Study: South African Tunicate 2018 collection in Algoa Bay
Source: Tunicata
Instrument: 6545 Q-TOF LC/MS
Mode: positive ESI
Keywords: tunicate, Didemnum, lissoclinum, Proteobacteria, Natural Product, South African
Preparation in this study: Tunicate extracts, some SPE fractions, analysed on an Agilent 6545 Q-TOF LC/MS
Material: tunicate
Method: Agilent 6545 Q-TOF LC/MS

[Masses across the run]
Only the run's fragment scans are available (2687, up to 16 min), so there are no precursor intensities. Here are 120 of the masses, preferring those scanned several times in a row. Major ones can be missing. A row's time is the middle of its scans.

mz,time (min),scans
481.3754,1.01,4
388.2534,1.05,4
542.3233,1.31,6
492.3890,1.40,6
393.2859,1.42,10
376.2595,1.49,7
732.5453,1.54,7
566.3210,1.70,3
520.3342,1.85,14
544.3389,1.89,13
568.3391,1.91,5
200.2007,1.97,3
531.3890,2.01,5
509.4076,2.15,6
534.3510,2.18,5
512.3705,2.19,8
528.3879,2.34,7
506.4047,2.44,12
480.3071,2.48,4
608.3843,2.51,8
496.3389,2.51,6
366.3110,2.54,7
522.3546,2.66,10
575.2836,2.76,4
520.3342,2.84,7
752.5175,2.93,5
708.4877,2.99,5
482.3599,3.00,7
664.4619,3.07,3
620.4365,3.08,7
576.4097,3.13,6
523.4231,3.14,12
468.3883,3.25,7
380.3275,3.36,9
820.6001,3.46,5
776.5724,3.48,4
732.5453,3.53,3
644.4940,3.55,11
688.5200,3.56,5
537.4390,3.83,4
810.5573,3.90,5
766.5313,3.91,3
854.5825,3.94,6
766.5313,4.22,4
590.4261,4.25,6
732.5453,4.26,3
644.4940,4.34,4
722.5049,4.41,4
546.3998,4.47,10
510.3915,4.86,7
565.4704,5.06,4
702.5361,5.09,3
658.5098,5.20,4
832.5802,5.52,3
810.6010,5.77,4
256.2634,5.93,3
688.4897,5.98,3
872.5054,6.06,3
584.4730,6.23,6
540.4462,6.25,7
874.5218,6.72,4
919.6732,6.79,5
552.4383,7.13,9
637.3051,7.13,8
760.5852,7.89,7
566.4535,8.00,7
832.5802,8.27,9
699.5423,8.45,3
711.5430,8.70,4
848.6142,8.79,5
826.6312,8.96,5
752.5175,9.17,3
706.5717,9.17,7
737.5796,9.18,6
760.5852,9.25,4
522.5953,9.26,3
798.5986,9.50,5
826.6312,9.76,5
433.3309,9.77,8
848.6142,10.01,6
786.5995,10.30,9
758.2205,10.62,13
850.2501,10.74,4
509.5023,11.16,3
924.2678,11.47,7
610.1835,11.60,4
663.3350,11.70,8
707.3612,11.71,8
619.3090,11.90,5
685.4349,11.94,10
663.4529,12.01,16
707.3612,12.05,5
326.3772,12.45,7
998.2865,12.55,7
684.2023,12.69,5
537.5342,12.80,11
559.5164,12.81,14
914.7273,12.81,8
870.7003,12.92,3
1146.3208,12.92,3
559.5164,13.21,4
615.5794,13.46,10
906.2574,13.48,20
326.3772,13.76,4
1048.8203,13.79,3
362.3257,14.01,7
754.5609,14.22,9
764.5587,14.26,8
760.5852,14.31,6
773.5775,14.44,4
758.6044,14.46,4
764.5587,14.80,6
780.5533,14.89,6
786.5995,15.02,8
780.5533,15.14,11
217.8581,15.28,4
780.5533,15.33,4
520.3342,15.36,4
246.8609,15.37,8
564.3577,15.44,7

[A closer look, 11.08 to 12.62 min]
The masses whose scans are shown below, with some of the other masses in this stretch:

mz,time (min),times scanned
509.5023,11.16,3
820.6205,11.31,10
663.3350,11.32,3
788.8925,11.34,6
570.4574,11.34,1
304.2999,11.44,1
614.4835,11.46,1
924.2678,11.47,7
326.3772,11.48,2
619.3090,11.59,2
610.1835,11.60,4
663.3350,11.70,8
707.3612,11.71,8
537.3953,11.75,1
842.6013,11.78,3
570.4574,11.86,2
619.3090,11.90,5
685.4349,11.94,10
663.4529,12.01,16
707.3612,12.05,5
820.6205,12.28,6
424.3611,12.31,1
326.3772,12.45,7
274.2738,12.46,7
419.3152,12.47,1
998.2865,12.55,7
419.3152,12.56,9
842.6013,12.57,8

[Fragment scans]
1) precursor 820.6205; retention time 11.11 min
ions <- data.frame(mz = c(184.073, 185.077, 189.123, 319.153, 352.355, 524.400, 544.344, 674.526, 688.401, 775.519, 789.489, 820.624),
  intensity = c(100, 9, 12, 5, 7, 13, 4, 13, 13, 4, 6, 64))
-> ether phosphatidylcholine; PC O-40:6; C48H86NO7P; [M+H]+.
Annotated peaks:
  820.624 C48H87NO7P+ precursor
  674.526 C41H73NO4P+
  524.400 C31H57O4P+•

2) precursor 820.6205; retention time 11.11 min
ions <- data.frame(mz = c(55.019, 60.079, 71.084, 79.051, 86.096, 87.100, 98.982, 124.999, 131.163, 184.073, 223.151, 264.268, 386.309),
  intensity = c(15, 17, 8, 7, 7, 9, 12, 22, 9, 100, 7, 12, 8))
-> ether phosphatidylcholine; PC O-40:6; C48H86NO7P; [M+H]+.
Annotated peaks:
  264.268 C18H34N+
  124.999 C2H6O4P+
  86.096 C5H12N+
  55.019 C3H3O+

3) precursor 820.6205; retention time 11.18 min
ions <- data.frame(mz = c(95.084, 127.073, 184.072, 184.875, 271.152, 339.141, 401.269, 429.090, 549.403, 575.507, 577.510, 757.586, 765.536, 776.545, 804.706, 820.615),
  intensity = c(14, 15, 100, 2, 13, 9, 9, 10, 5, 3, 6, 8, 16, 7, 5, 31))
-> Level 3: PC O-40:6 | C48H86NO7P | [M+H]+.
Annotated peaks:
  820.615 C48H87NO7P+ precursor
  757.586 C47H82O5P+ (loss of CH5NO2)
  401.269 C25H37O4+

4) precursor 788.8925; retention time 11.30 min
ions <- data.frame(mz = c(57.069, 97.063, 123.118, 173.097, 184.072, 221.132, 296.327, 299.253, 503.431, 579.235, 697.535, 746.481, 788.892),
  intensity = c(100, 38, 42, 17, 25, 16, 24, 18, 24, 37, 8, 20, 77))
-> Best ion formula, uncertain: C55H114N+. This scan alone may not settle the call.

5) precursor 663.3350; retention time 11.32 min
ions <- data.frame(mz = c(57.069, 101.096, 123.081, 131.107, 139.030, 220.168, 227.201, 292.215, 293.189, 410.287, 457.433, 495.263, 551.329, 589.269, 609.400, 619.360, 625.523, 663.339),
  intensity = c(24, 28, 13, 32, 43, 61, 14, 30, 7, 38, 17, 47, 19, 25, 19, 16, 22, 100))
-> By mass alone: 131.107 C7H15O2+, 123.081 C8H11O+, 57.069 C4H9+. Formula: undetermined. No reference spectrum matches.

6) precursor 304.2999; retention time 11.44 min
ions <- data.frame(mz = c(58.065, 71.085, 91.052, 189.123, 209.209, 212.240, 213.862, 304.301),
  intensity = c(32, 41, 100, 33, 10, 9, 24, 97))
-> Best ion formula, uncertain: C21H38N+. This spectrum alone may not be enough to confirm it.

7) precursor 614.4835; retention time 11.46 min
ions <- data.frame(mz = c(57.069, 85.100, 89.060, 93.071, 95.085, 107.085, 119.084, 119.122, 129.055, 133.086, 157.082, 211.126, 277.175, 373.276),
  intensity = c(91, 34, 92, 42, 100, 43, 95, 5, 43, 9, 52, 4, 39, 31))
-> By mass alone: 129.055 C6H9O3+, 107.085 C8H11+, 95.085 C7H11+, 89.060 C4H9O2+, 85.100 C6H13+. Formula: undetermined. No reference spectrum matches.

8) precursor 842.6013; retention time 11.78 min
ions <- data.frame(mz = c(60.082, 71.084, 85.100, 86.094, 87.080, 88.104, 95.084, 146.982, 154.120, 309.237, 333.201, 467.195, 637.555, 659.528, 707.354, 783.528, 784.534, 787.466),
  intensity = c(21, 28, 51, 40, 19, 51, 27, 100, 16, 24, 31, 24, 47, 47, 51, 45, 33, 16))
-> Tentatively the lipid PC O-40:6 (C48H86NO7P, [M+Na]+).
Annotated peaks:
  784.534 C45H78NaO7P+•
  783.528 C45H77NaO7P+ (loss of C3H9N)
  154.120 C7H17NNaO+
  146.982 C2H5NaO4P+
  87.080 C5H11O+
  85.100 C6H13+
  60.082 C3H10N+

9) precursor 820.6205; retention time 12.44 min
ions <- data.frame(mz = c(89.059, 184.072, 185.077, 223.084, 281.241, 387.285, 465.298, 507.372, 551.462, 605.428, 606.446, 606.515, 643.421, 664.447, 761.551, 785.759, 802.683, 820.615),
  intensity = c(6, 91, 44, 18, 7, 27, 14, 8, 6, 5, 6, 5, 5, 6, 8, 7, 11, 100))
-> Ion C48H87NO7P+, likely [M+H]+ of C48H86NO7P; structure open. This scan alone may not settle the call.
Annotated peaks:
  820.615 C48H87NO7P+ precursor
  761.551 C45H78O7P+ (loss of C3H9N)
  606.446 C32H65NO7P+
  465.298 C23H46O7P+
  223.084 C11H13NO4+•

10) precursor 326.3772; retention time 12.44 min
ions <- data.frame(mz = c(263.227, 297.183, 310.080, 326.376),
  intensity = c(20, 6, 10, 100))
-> Best ion formula, uncertain: C22H48N+. This scan alone may not settle the call.

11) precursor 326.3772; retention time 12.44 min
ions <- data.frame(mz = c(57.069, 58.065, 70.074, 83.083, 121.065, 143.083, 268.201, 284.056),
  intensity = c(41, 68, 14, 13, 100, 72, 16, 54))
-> Ion formula C22H48N+; adduct and structure open. This scan alone may not settle the call. Much of the strong signal is not assigned to this ion.

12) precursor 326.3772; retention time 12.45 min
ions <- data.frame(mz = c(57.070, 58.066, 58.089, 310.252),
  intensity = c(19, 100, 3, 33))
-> Best ion formula, uncertain: C22H48N+.

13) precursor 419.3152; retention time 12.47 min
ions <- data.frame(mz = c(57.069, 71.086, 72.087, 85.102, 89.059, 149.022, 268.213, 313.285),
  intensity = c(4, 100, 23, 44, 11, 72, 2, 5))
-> Tentatively Diisononyl phthalate, CC(C)CCCCCCOC(=O)c1ccccc1C(=O)OCCCCCCC(C)C or a related isomer (C26H42O4, [M+H]+). This scan alone may not settle the call.
Annotated peaks:
  149.022 C8H5O3+
  85.102 C6H13+
  71.086 C5H11+

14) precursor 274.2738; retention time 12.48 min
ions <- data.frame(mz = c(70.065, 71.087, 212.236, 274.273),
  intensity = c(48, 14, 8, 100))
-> Ion formula C16H36NO2+; adduct and structure open.
Structure candidates for C16H32O2 [M+NH4]+, most likely first:
  Ethyl myristate, CCCCCCCCCCCCCC(=O)OCC (0.26)
  Butyl laurate, CCCCCCCCCCCC(=O)OCCCC (0.10)
  Octyl octanoate, CCCCCCCCOC(=O)CCCCCCC (0.07)
  something else (0.57)
Annotated peaks:
  274.273 C16H36NO2+ precursor
  212.236 C14H30N+ (loss of C2H6O2)
  70.065 C4H8N+

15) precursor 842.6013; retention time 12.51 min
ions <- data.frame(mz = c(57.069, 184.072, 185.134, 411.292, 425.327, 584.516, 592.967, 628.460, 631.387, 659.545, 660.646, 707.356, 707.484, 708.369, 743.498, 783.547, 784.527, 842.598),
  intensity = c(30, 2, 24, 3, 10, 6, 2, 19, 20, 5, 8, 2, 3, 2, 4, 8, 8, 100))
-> Ion C48H86NNaO7P+, likely [M+Na]+ of C48H86NO7P; structure open. This ion alone may not settle the call.
Annotated peaks:
  842.598 C48H86NNaO7P+ precursor
  784.527 C44H76NNaO7P+ (loss of C4H10)
  743.498 C42H73NaO7P+ (loss of C6H13N)
  660.646 C47H82N+
  57.069 C4H9+

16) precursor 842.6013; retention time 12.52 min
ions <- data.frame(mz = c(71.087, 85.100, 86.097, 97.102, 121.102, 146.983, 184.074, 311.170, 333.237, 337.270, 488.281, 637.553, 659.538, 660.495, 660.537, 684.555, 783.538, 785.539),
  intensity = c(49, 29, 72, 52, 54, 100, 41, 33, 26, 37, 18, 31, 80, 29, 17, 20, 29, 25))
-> Ion C48H86NNaO7P+, likely [M+Na]+ of C48H86NO7P; structure open. Class: Glycerophospholipids. This ion alone may not settle the call.
Annotated peaks:
  337.270 C19H38NaO3+
  121.102 C9H13+
  97.102 C7H13+
  86.097 C5H12N+
  85.100 C6H13+

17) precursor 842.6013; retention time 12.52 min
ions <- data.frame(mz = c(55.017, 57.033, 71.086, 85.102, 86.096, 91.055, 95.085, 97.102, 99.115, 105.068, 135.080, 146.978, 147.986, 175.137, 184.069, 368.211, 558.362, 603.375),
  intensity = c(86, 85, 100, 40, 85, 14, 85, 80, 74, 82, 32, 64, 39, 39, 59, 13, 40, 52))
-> Ion C48H86NNaO7P+, likely [M+Na]+ of C48H86NO7P; structure open. Class: Glycerophospholipids. This ion alone may not settle the call.
Annotated peaks:
  603.375 C33H57NaO6P+
  135.080 C9H11O+
  97.102 C7H13+
  95.085 C7H11+
  91.055 C7H7+
  86.096 C5H12N+
  85.102 C6H13+
  71.086 C5H11+
  57.033 C3H5O+
  55.017 C3H3O+

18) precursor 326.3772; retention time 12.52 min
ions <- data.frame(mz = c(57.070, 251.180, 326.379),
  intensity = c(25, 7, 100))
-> Tentatively Didecyl-dimethylammonium, CCCCCCCCCC[N+](C)(C)CCCCCCCCCC or a related isomer (C22H48N, [M]+). Class: Organonitrogen compounds. This scan alone may not settle the call.
Annotated peaks:
  326.379 C22H48N+ precursor
  57.070 C4H9+

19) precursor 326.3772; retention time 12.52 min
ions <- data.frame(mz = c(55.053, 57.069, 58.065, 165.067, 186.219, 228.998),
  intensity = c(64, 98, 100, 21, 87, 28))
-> Ion formula C22H48N+; adduct and structure open. This scan alone may not settle the call.

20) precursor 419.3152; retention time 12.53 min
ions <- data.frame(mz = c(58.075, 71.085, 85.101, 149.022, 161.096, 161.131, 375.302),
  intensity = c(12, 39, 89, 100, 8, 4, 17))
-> Ion formula C26H43O4+; adduct and structure open. This scan alone may not settle the call.

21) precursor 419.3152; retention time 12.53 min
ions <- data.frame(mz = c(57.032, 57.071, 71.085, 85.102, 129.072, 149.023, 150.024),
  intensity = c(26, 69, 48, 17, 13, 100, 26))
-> By mass alone: 85.102 C6H13+, 71.085 C5H11+, 57.071 C4H9+. Formula: undetermined. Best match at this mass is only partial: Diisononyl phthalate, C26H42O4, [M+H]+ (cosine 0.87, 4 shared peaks).

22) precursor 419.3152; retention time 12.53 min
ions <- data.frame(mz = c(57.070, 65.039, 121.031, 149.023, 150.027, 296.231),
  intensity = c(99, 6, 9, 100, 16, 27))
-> Ion C26H43O4+, likely [M+H]+ of C26H42O4; structure open. Class: Benzene and substituted derivatives.
Structure candidates for C26H42O4 [M+H]+, most likely first:
  Diisononyl phthalate, CC(C)CCCCCCOC(=O)c1ccccc1C(=O)OCCCCCCC(C)C (0.25)
  Bis(3,5,5-trimethylhexyl) phthalate, CC(CCOC(=O)c1ccccc1C(=O)OCCC(C)CC(C)(C)C)CC(C)(C)C (0.09)
  CC(C)CCCCCCCCOC(=O)c1ccccc1C(=O)OCCCCC(C)C (0.09)
  CC(C)CCCCCCCOC(=O)c1ccccc1C(=O)OCCCCCC(C)C (0.07)
  Octyl decyl phthalate, CCCCCCCCCCOC(=O)c1ccccc1C(=O)OCCCCCCCC (0.05)
  something else (0.45)
Annotated peaks:
  149.023 C8H5O3+
  65.039 C5H5+
  57.070 C4H9+

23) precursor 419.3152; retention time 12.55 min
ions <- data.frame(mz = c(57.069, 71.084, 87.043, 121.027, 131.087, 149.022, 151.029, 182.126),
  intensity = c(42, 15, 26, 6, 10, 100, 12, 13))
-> Ion formula C26H43O4+; adduct and structure open. Class: Benzene and substituted derivatives. This scan alone may not settle the call.
Structure candidates for C26H42O4 [M+H]+, most likely first:
  Diisononyl phthalate, CC(C)CCCCCCOC(=O)c1ccccc1C(=O)OCCCCCCC(C)C (0.23)
  Octyl decyl phthalate, CCCCCCCCCCOC(=O)c1ccccc1C(=O)OCCCCCCCC (0.07)
  bis(4,5-dimethylheptyl) benzene-1,2-dicarboxylate, CCC(C)C(C)CCCOC(=O)c1ccccc1C(=O)OCCCC(C)C(C)CC (0.06)
  Dinonyl phthalate, CCCCCCCCCOC(=O)c1ccccc1C(=O)OCCCCCCCCC (0.04)
  CC(C)CCCCCCCCCCCOC(=O)c1ccccc1C(=O)OCC(C)C (0.03)
  something else (0.57)
Annotated peaks:
  149.022 C8H5O3+
  57.069 C4H9+

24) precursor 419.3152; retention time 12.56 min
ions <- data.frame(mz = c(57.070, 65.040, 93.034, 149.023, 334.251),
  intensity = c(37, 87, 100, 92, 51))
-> Ion C26H43O4+, likely [M+H]+ of C26H42O4; structure open. Class: Benzene and substituted derivatives.
Structure candidates for C26H42O4 [M+H]+, most likely first:
  Diisononyl phthalate, CC(C)CCCCCCOC(=O)c1ccccc1C(=O)OCCCCCCC(C)C (0.26)
  Octyl decyl phthalate, CCCCCCCCCCOC(=O)c1ccccc1C(=O)OCCCCCCCC (0.07)
  Bis(3,5,5-trimethylhexyl) phthalate, CC(CCOC(=O)c1ccccc1C(=O)OCCC(C)CC(C)(C)C)CC(C)(C)C (0.05)
  Dinonyl phthalate, CCCCCCCCCOC(=O)c1ccccc1C(=O)OCCCCCCCCC (0.05)
  something else (0.57)
Annotated peaks:
  334.251 C21H34O3+•
  149.023 C8H5O3+
  93.034 C6H5O+
  57.070 C4H9+

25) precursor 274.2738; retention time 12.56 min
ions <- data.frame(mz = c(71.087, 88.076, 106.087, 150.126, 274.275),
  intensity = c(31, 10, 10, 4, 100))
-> Ion C16H36NO2+, likely [M+H]+ of C16H35NO2; structure open.

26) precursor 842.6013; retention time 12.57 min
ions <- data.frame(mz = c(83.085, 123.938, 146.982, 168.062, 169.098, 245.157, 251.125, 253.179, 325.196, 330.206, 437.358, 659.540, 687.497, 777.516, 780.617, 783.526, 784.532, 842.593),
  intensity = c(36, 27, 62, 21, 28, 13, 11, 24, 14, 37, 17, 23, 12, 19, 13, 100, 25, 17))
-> Best ion formula, uncertain: C48H86NNaO7P+.
Annotated peaks:
  842.593 C48H86NNaO7P+ precursor
  783.526 C45H77NaO7P+ (loss of C3H9N)
  437.358 C25H50NaO4+
  325.196 C25H25+
  253.179 C15H25O3+
  251.125 C12H20NaO4+
  146.982 C2H5NaO4P+
  83.085 C6H11+

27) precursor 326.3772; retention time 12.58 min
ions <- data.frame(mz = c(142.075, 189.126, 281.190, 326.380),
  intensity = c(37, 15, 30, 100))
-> Best ion formula, uncertain: C22H48N+. This scan alone may not settle the call.

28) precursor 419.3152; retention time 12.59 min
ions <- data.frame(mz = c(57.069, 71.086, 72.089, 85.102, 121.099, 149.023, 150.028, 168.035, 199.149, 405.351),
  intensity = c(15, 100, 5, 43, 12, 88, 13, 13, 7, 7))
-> Ion C26H43O4+, likely [M+H]+ of C26H42O4; structure open. Class: Benzene and substituted derivatives. This scan alone may not settle the call.
Annotated peaks:
  149.023 C8H5O3+
  71.086 C5H11+
  57.069 C4H9+

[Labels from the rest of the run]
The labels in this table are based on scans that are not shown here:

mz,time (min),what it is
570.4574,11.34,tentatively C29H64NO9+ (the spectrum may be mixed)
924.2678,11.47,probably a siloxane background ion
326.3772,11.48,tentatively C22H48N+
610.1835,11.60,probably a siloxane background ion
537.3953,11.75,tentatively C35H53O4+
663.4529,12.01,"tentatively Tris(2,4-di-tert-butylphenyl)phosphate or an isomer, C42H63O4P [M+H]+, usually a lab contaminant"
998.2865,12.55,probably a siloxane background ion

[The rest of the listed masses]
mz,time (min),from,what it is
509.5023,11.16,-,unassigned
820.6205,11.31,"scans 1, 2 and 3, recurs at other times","PC O-40:6, C48H86NO7P [M+H]+ (perhaps background, or a peak's tail)"
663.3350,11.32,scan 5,unassigned
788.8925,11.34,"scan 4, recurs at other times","tentatively C55H114N+ (perhaps background, or a peak's tail)"
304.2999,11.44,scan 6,tentatively C21H38N+
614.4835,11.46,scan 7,unassigned
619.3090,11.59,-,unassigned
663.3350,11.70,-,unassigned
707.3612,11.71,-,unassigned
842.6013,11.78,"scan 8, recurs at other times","tentatively PC O-40:6, C48H86NO7P [M+Na]+ (perhaps background, or a peak's tail)"
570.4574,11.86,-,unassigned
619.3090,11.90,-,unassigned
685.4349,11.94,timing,"probably [M+Na]+ of the molecule that gives 663.4529 (tentatively Tris(2,4-di-tert-butylphenyl)phosphate or an isomer), usually a lab contaminant"
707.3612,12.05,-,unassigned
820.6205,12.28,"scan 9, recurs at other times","probably C48H86NO7P [M+H]+ (perhaps background, or a peak's tail)"
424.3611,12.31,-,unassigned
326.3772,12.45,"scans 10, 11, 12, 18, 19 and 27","tentatively Didecyl-dimethylammonium or an isomer, C22H48N [M]+, usually a lab contaminant"
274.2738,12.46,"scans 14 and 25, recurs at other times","probably C16H35NO2 [M+H]+ (perhaps background, or a peak's tail)"
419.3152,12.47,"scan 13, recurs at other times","tentatively Diisononyl phthalate or an isomer, C26H42O4 [M+H]+, usually a lab contaminant (perhaps background, or a peak's tail)"
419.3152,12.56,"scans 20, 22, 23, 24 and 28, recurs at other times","probably C26H42O4 [M+H]+ (perhaps background, or a peak's tail)"
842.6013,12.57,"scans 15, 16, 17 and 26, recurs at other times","probably C48H86NO7P [M+Na]+ (perhaps background, or a peak's tail)"

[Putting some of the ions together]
- At 12.01 min, 2 masses probably come from one molecule, tentatively Tris(2,4-di-tert-butylphenyl)phosphate or an isomer (C42H63O4P), usually a lab contaminant: 663.4529 [M+H]+ and 685.4349 [M+Na]+.